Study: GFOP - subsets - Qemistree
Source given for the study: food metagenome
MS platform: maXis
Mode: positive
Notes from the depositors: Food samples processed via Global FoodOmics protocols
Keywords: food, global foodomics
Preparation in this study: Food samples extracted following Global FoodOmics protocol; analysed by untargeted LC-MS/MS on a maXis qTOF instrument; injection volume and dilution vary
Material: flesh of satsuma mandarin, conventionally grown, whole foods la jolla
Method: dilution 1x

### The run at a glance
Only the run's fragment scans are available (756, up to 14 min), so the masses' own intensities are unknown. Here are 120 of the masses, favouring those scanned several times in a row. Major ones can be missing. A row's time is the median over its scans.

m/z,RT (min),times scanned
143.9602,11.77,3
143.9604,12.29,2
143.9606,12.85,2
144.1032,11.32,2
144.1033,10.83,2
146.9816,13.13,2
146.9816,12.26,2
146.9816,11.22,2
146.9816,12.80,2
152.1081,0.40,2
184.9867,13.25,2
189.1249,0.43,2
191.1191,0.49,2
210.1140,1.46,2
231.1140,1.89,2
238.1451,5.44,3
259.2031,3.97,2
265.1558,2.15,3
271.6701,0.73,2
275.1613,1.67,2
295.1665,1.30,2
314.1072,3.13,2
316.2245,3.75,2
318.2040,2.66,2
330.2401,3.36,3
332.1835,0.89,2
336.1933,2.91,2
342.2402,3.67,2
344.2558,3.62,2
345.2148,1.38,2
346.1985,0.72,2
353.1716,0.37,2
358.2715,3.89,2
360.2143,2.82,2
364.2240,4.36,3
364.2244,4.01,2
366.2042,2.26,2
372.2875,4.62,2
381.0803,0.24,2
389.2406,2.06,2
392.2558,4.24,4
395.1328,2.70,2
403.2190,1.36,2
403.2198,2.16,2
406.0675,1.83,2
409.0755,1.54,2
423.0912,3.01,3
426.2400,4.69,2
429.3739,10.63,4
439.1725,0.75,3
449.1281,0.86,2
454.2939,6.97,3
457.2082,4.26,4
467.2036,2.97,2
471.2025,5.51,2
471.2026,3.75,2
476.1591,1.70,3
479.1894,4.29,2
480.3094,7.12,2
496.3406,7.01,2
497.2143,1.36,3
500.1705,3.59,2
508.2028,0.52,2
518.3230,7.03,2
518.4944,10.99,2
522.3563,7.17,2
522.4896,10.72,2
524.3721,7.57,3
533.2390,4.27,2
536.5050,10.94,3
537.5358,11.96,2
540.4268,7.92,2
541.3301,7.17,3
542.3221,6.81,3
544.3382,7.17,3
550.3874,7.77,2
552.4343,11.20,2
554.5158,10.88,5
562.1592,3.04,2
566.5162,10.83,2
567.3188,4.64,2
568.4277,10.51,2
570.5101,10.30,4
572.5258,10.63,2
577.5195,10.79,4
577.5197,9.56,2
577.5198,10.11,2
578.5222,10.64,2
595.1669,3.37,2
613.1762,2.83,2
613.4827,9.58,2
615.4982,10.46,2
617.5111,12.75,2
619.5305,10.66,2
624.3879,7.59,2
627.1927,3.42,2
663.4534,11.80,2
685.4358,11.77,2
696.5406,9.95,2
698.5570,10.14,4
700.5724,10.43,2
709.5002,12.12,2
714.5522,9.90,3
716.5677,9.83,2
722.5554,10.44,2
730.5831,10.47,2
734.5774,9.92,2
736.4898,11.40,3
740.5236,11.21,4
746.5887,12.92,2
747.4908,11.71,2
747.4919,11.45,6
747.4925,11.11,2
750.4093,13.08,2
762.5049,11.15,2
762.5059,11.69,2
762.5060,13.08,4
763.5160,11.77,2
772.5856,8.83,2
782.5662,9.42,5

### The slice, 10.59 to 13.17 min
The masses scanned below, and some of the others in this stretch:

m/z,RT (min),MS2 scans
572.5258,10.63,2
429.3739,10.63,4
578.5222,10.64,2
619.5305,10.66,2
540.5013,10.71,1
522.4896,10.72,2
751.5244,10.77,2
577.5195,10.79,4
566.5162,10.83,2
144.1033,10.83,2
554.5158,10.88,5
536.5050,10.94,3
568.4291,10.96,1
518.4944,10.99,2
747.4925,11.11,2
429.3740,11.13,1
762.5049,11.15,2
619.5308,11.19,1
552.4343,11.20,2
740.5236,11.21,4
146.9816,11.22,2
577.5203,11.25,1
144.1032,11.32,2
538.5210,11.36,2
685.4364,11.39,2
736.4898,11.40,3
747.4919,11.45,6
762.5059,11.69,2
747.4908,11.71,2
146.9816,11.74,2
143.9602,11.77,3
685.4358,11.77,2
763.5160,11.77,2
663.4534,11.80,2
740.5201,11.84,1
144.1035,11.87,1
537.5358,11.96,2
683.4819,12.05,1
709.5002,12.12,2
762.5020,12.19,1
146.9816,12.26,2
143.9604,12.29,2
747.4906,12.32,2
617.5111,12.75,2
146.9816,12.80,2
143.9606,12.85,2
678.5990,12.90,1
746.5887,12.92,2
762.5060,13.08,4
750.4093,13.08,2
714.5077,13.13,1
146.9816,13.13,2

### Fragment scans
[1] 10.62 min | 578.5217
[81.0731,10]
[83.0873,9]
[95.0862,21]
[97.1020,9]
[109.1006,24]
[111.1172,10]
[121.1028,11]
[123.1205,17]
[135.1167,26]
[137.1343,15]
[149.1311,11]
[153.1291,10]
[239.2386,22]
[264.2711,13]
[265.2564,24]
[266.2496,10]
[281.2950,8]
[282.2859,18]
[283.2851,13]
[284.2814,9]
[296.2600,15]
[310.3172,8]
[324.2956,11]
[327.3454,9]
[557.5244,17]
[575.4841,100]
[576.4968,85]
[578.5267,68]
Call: Tentative composition C37H69O4+. What was isolated is the M+1 isotope of that ion.

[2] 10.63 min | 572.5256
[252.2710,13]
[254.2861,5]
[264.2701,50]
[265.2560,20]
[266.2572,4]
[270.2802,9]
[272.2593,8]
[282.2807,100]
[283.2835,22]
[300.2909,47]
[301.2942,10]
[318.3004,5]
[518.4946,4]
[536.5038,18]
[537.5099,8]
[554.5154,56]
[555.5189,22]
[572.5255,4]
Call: Likely formula C34H69NO5 ([M+H]+, ion C34H70NO5+). (p = 0.99).
Peak assignments:
  572.5255: precursor
  554.5154: C34H68NO4+ (loss of H2O)
  536.5038: C34H66NO3+ (loss of 2 H2O)
  518.4946: C34H64NO2+ (loss of 3 H2O)
  318.3004: C18H40NO3+
  300.2909: C18H38NO2+
  282.2807: C18H36NO+
  272.2593: C16H34NO2+
  270.2802: C17H36NO+
  265.2560: C18H33O+
  264.2701: C18H34N+
  254.2861: C17H36N+
  252.2710: C17H34N+

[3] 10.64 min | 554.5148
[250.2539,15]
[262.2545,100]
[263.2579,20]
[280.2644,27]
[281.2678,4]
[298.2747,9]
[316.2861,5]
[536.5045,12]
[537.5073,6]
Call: The ion is C34H68NO4+. (p = 1.00). Class: Sphingolipids.
Peak assignments:
  536.5045: C34H66NO3+ (loss of H2O)
  316.2861: C18H38NO3+
  298.2747: C18H36NO2+
  280.2644: C18H34NO+
  262.2545: C18H32N+
  250.2539: C17H32N+

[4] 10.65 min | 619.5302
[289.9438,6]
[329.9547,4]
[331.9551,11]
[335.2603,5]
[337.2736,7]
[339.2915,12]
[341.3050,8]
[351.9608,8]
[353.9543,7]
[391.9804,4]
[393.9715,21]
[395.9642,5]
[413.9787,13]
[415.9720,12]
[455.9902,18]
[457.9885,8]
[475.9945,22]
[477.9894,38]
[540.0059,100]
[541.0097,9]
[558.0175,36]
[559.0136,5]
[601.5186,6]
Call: The ion is C39H71O5+. Much of the strong signal is not assigned to this ion.

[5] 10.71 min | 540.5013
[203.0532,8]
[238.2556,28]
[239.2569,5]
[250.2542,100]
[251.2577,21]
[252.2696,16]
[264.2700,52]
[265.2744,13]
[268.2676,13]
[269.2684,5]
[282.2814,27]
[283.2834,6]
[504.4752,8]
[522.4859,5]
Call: The ion is C33H66NO4+. (p = 1.00).
Peak assignments:
  282.2814: C18H36NO+
  268.2676: C17H34NO+
  264.2700: C18H34N+
  252.2696: C17H34N+
  250.2542: C17H32N+
  238.2556: C16H32N+

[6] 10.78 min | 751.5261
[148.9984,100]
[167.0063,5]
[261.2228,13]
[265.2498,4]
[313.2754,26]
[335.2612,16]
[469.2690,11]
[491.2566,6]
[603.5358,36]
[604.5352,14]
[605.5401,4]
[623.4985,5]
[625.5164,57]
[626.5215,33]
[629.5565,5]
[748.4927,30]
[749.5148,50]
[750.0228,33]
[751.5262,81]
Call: Likely formula C41H77O8P ([M+Na]+, ion C41H77NaO8P+). (p = 0.94). Class: Glycerophospholipids.
Peak assignments:
  751.5262: precursor
  629.5565: C39H74NaO4+
  469.2690: C23H43NaO6P+
  313.2754: C19H37O3+
  265.2498: C16H34NaO+
  148.9984: C2H7NaO4P+

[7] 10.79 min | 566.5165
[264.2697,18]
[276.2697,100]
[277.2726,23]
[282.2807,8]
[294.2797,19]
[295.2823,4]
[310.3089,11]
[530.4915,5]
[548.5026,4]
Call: Probably Cer 35:2;O3, C35H67NO4, as [M+H]+. (p = 0.78).
Peak assignments:
  294.2797: C19H36NO+
  282.2807: C18H36NO+
  276.2697: C19H34N+
  264.2697: C18H34N+

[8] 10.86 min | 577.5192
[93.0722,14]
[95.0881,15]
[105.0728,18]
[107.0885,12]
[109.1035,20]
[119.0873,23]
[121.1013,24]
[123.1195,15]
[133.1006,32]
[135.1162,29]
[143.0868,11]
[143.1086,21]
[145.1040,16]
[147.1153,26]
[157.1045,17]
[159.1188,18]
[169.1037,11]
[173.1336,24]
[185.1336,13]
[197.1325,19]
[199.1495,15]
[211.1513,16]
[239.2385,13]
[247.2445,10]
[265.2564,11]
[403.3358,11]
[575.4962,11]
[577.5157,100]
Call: Fragments with one fitting formula: 159.1188 C12H15+, 143.0868 C11H11+, 119.0873 C9H11+, 109.1035 C8H13+, 93.0722 C7H9+.

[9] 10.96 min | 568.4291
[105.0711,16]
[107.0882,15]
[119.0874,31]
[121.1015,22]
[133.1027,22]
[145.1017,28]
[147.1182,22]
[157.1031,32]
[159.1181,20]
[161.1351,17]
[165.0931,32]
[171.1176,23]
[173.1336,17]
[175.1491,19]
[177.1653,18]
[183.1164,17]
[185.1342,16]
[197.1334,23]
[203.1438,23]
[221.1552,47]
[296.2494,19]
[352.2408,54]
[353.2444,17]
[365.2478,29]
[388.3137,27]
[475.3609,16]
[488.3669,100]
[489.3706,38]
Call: Tentative formulas, best first: C36H59NO2P+, score 0.09. Fragments with one fitting formula: 159.1181 C12H15+, 157.1031 C12H13+, 147.1182 C11H15+, 133.1027 C10H13+, 119.0874 C9H11+, 105.0711 C8H9+.

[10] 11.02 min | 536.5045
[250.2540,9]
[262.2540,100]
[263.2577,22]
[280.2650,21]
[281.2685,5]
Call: Likely formula C34H65NO3 ([M+H]+, ion C34H66NO3+). (p = 0.99). Class: Sphingolipids.
Peak assignments:
  280.2650: C18H34NO+
  262.2540: C18H32N+
  250.2540: C17H32N+

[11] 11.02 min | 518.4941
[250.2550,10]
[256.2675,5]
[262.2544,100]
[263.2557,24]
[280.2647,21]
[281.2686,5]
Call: Appears at about the same time as scan 10, and together they fit one molecule, C34H65NO3, as [M+H]+ there and [M+H-H2O]+ here. That would make the ion C34H64NO2+.
Peak assignments:
  280.2647: C18H34NO+
  262.2544: C18H32N+
  256.2675: C16H34NO+
  250.2550: C17H32N+

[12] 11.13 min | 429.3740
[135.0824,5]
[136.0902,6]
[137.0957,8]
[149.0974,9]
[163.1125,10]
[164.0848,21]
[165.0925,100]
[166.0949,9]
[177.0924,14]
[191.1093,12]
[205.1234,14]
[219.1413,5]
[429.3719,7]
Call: Likely formula C29H48O2 ([M+H]+, ion C29H49O2+). (p = 0.74). Class: Prenol lipids.
Peak assignments:
  429.3719: precursor
  219.1413: C14H19O2+
  205.1234: C13H17O2+
  191.1093: C12H15O2+
  177.0924: C11H13O2+
  165.0925: C10H13O2+
  163.1125: C11H15O+
  149.0974: C10H13O+
  137.0957: C9H13O+
  135.0824: C9H11O+

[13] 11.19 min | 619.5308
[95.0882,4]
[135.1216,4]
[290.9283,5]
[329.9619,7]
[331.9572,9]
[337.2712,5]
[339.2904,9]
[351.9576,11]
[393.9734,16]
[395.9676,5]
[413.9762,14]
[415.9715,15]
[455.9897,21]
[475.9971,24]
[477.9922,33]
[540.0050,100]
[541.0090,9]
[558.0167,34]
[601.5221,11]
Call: The ion is C39H71O5+. Much of the strong signal is not assigned to this ion.

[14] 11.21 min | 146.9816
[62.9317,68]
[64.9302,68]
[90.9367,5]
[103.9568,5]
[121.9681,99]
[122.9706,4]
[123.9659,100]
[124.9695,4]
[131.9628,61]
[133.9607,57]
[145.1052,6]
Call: Reads as inorganic or metal-containing ion. (p = 0.80)

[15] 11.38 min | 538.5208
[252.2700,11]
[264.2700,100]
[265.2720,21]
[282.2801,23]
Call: [M+H]+ of Cer 18:1;O2/16:0, C34H67NO3 (rule-based lipid annotation).
Peak assignments:
  282.2801: C18H36NO+
  264.2700: C18H34N+
  252.2700: C17H34N+

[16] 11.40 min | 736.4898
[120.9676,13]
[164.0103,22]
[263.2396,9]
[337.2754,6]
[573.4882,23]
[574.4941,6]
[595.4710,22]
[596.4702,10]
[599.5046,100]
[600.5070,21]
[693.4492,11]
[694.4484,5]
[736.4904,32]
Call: Likely formula C39H72NO8P ([M+Na]+, ion C39H72NNaO8P+). (p = 0.97). Class: Glycerophospholipids.
Peak assignments:
  736.4904: precursor
  694.4484: C36H66NNaO8P+ (loss of C3H6)
  693.4492: C37H67NaO8P+ (loss of C2H5N)
  599.5046: C37H68NaO4+
  595.4710: C37H64NaO4+
  263.2396: C18H31O+
  164.0103: C2H8NNaO4P+

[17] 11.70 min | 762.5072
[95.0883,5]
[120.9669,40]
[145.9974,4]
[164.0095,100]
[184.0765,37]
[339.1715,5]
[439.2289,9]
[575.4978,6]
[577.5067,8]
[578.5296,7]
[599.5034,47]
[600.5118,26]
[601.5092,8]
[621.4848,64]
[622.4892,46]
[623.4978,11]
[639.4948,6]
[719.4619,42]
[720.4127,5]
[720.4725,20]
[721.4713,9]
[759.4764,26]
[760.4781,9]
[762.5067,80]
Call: The ion is C41H74NNaO8P+. (p = 0.95). Class: Glycerophospholipids.
Peak assignments:
  762.5067: precursor
  719.4619: C39H69NaO8P+ (loss of C2H5N)
  164.0095: C2H8NNaO4P+
  145.9974: C2H6NNaO3P+

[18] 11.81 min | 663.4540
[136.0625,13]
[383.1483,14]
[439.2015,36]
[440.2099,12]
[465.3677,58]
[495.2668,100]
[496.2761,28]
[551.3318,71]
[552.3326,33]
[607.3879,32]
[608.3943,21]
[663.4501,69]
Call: Tris(2,4-di-tert-butylphenyl)phosphate, C42H63O4P, [M+H]+, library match (level 2). SMILES CC(C)(C)c1ccc(OP(=O)(Oc2ccc(C(C)(C)C)cc2C(C)(C)C)Oc2ccc(C(C)(C)C)cc2C(C)(C)C)c(C(C)(C)C)c1. Belongs to Organic acids and derivatives / Organic phosphoric acids and derivatives.
Peak assignments:
  551.3318: C34H48O4P+
  495.2668: C30H40O4P+

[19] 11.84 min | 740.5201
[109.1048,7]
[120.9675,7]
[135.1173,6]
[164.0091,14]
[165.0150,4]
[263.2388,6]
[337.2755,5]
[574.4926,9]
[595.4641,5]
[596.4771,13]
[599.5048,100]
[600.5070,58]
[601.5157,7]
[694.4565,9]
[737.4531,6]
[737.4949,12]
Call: Likely formula C41H74NO8P ([M+H]+, ion C41H75NO8P+). (p = 0.94). Class: Glycerophospholipids.
Peak assignments:
  600.5070: C38H66NO4+
  599.5048: C39H67O4+
  337.2755: C21H37O3+
  263.2388: C18H31O+
  135.1173: C10H15+

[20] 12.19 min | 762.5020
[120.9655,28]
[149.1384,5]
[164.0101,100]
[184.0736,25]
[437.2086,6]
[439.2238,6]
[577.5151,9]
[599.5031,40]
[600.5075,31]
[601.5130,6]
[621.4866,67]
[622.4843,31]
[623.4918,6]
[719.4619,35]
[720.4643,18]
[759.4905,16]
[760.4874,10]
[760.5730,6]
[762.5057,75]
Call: The ion is C41H74NNaO8P+. (p = 0.94). Class: Glycerophospholipids.
Peak assignments:
  762.5057: precursor
  720.4643: C38H68NNaO8P+ (loss of C3H6)
  719.4619: C39H69NaO8P+ (loss of C2H5N)
  621.4866: C39H66NaO4+
  164.0101: C2H8NNaO4P+

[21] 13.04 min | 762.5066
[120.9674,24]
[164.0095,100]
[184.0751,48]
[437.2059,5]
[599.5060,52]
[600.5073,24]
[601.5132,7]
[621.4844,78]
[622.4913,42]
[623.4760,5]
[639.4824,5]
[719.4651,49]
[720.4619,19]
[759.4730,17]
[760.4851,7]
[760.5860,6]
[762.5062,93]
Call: The ion is C41H74NNaO8P+. (p = 0.95). Class: Glycerophospholipids.
Peak assignments:
  762.5062: precursor
  720.4619: C38H68NNaO8P+ (loss of C3H6)
  719.4651: C39H69NaO8P+ (loss of C2H5N)
  623.4760: C40H63O5+
  164.0095: C2H8NNaO4P+

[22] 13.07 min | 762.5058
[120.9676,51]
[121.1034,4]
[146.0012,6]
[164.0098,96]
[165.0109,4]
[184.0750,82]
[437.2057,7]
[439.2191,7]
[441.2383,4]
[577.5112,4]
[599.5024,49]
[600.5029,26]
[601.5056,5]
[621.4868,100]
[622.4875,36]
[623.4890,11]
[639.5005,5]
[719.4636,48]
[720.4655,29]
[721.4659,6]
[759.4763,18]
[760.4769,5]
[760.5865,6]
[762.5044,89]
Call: The ion is C41H74NNaO8P+. (p = 0.94). Class: Glycerophospholipids.
Peak assignments:
  762.5044: precursor
  720.4655: C38H68NNaO8P+ (loss of C3H6)
  719.4636: C39H69NaO8P+ (loss of C2H5N)
  621.4868: C39H66NaO4+
  441.2383: C21H39NaO6P+
  164.0098: C2H8NNaO4P+
  146.0012: C4H5NO3P+
  121.1034: C9H13+

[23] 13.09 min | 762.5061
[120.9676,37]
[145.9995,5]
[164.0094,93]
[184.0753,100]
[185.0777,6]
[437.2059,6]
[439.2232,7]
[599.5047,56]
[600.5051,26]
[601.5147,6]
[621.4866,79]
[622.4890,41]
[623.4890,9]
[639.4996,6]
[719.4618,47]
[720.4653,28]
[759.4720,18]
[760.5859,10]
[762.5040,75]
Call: The ion is C41H74NNaO8P+. (p = 0.95). Class: Glycerophospholipids.
Peak assignments:
  762.5040: precursor
  720.4653: C38H68NNaO8P+ (loss of C3H6)
  719.4618: C39H69NaO8P+ (loss of C2H5N)
  621.4866: C39H66NaO4+
  439.2232: C21H37NaO6P+
  164.0094: C2H8NNaO4P+
  145.9995: C2H6NNaO3P+

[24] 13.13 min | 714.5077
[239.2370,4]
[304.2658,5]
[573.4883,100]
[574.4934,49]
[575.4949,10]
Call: Fragments are those of a phosphatidylethanolamine. Mass fits PE 34:3, C39H72NO8P, as [M+H]+.
Peak assignments:
  573.4883: C37H65O4+
  304.2658: C20H34NO+
  239.2370: C16H31O+

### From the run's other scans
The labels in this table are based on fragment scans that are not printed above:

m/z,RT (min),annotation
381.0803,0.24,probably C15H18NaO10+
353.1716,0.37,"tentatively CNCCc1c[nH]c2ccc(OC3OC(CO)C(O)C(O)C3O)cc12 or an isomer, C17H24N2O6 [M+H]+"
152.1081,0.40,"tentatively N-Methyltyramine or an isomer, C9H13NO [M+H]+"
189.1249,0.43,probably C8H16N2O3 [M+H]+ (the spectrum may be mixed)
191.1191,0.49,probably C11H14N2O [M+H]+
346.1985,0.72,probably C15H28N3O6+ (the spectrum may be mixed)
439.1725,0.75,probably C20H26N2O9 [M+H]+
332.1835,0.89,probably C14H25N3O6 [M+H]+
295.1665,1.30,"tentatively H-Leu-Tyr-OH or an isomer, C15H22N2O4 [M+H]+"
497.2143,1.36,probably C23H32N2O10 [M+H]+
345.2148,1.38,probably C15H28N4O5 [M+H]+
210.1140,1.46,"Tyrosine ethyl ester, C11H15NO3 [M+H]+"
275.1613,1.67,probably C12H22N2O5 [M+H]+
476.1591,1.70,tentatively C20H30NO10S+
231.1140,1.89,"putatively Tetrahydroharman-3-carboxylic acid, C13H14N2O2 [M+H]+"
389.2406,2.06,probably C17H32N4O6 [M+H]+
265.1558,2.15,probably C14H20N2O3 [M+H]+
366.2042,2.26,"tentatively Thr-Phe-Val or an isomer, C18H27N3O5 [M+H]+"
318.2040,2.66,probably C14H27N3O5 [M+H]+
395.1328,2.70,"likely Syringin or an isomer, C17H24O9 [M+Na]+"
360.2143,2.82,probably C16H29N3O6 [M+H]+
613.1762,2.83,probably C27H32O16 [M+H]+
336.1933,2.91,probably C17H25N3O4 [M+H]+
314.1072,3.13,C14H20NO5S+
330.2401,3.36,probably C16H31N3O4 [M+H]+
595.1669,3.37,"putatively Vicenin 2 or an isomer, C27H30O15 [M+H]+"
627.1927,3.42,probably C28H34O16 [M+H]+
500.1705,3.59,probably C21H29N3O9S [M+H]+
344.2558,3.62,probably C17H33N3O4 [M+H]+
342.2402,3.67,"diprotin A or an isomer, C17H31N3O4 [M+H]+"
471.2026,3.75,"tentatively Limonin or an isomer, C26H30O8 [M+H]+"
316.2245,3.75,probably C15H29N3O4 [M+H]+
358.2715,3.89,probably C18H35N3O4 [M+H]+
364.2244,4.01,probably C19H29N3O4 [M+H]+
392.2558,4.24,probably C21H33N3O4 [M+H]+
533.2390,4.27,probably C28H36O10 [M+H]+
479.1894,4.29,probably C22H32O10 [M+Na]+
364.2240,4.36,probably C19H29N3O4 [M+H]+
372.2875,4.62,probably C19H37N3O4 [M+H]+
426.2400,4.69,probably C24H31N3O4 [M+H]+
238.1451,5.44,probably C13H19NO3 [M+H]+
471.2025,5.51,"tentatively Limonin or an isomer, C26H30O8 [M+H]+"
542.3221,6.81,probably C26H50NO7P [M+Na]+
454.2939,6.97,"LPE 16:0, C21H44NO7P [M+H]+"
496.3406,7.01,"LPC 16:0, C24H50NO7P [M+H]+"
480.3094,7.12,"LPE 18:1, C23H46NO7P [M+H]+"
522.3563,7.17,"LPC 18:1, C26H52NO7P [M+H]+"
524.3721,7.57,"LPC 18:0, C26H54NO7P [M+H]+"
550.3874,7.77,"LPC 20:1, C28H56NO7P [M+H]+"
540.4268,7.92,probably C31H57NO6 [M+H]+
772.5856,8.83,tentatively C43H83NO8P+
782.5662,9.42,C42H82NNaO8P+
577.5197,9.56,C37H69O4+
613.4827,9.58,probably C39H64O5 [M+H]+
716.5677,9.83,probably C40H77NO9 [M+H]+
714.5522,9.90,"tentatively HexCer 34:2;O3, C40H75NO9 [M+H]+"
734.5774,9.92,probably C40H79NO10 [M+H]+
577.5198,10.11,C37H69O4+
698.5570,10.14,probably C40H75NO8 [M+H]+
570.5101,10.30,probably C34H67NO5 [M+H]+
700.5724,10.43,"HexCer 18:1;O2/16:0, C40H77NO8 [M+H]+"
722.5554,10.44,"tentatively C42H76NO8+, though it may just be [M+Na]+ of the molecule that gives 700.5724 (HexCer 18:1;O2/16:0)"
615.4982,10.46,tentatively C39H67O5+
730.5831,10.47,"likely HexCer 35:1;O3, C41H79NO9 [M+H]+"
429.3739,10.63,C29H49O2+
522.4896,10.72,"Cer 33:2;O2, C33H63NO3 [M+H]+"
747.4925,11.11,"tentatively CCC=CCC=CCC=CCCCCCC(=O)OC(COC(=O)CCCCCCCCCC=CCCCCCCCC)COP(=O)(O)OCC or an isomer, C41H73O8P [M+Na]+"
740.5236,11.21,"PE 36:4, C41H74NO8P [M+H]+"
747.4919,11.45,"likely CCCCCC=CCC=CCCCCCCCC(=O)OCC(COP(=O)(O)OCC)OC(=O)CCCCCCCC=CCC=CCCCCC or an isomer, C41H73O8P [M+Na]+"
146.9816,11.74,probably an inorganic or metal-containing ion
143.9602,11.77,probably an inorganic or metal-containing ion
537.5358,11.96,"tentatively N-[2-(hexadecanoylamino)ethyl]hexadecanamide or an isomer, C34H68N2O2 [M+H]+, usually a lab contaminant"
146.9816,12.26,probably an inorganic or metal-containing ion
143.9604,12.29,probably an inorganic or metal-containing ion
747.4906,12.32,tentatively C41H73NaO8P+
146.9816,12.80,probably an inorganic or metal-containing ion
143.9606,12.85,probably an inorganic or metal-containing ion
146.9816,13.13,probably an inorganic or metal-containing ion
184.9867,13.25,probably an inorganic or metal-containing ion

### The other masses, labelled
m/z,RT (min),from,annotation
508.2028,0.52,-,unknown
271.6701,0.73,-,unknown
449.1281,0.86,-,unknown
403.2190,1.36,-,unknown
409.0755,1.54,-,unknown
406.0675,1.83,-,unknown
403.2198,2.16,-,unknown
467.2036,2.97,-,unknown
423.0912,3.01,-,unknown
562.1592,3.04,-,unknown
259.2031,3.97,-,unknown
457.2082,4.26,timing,probably [M+H]+ of the molecule that gives 479.1894 (C22H32O10)
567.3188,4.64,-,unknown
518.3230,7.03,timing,probably [M+Na]+ of the molecule that gives 496.3406 (LPC 16:0)
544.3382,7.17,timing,probably [M+Na]+ of the molecule that gives 522.3563 (LPC 18:1)
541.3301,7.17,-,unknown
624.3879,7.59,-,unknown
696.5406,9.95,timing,probably [M+H-H2O]+ of the molecule that gives 714.5522 (tentatively HexCer 34:2;O3)
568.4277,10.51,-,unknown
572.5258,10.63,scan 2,probably C34H69NO5 [M+H]+
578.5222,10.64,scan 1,perhaps an isotope peak of C37H69O4+
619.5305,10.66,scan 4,probably C39H71O5+ (the spectrum may be mixed)
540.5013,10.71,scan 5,C33H66NO4+
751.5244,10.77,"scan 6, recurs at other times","probably C41H77O8P [M+Na]+ (perhaps background, or a peak's tail)"
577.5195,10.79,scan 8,unknown
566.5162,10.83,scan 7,"likely Cer 35:2;O3, C35H67NO4 [M+H]+"
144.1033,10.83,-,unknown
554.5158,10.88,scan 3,C34H68NO4+
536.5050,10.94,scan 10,probably C34H65NO3 [M+H]+
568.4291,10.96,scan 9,unknown
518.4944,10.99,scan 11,C34H64NO2+
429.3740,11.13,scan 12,probably C29H48O2 [M+H]+
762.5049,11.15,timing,probably [M+Na]+ of the molecule that gives 740.5236 (PE 36:4)
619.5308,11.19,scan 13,probably C39H71O5+ (the spectrum may be mixed)
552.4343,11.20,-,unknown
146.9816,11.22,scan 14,probably an inorganic or metal-containing ion
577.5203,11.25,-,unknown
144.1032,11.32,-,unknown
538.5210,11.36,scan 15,"Cer 18:1;O2/16:0, C34H67NO3 [M+H]+"
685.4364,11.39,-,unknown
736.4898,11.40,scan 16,probably C39H72NO8P [M+Na]+
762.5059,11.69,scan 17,C41H74NNaO8P+
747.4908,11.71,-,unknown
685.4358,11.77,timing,"probably [M+Na]+ of the molecule that gives 663.4534 (putatively Tris(2,4-di-tert-butylphenyl)phosphate), usually a lab contaminant"
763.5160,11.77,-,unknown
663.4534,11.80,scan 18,"putatively Tris(2,4-di-tert-butylphenyl)phosphate, C42H63O4P [M+H]+, usually a lab contaminant"
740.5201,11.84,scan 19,probably C41H74NO8P [M+H]+
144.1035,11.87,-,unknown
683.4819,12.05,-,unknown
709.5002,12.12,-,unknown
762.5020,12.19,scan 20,C41H74NNaO8P+
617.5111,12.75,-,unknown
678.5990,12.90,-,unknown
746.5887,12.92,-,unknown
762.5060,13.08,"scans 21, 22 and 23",C41H74NNaO8P+
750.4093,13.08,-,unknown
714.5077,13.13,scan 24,"PE 34:3, C39H72NO8P [M+H]+"

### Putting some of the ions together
- At 4.29 min, 2 masses probably come from one molecule, C22H32O10: 479.1894 [M+Na]+ and 457.2082 [M+H]+.
- At 7.01 min, 2 masses probably come from one molecule, LPC 16:0 (C24H50NO7P): 496.3406 [M+H]+ and 518.3230 [M+Na]+.
- At 7.17 min, 2 masses probably come from one molecule, LPC 18:1 (C26H52NO7P): 522.3563 [M+H]+ and 544.3382 [M+Na]+.
- At 9.90 min, 2 masses probably come from one molecule, tentatively HexCer 34:2;O3 (C40H75NO9): 714.5522 [M+H]+ and 696.5406 [M+H-H2O]+.
- At 11.21 min, 2 masses probably come from one molecule, PE 36:4 (C41H74NO8P): 740.5236 [M+H]+ and 762.5049 [M+Na]+.
- At 11.80 min, 2 masses probably come from one molecule, putatively Tris(2,4-di-tert-butylphenyl)phosphate (C42H63O4P), usually a lab contaminant: 663.4534 [M+H]+ and 685.4358 [M+Na]+.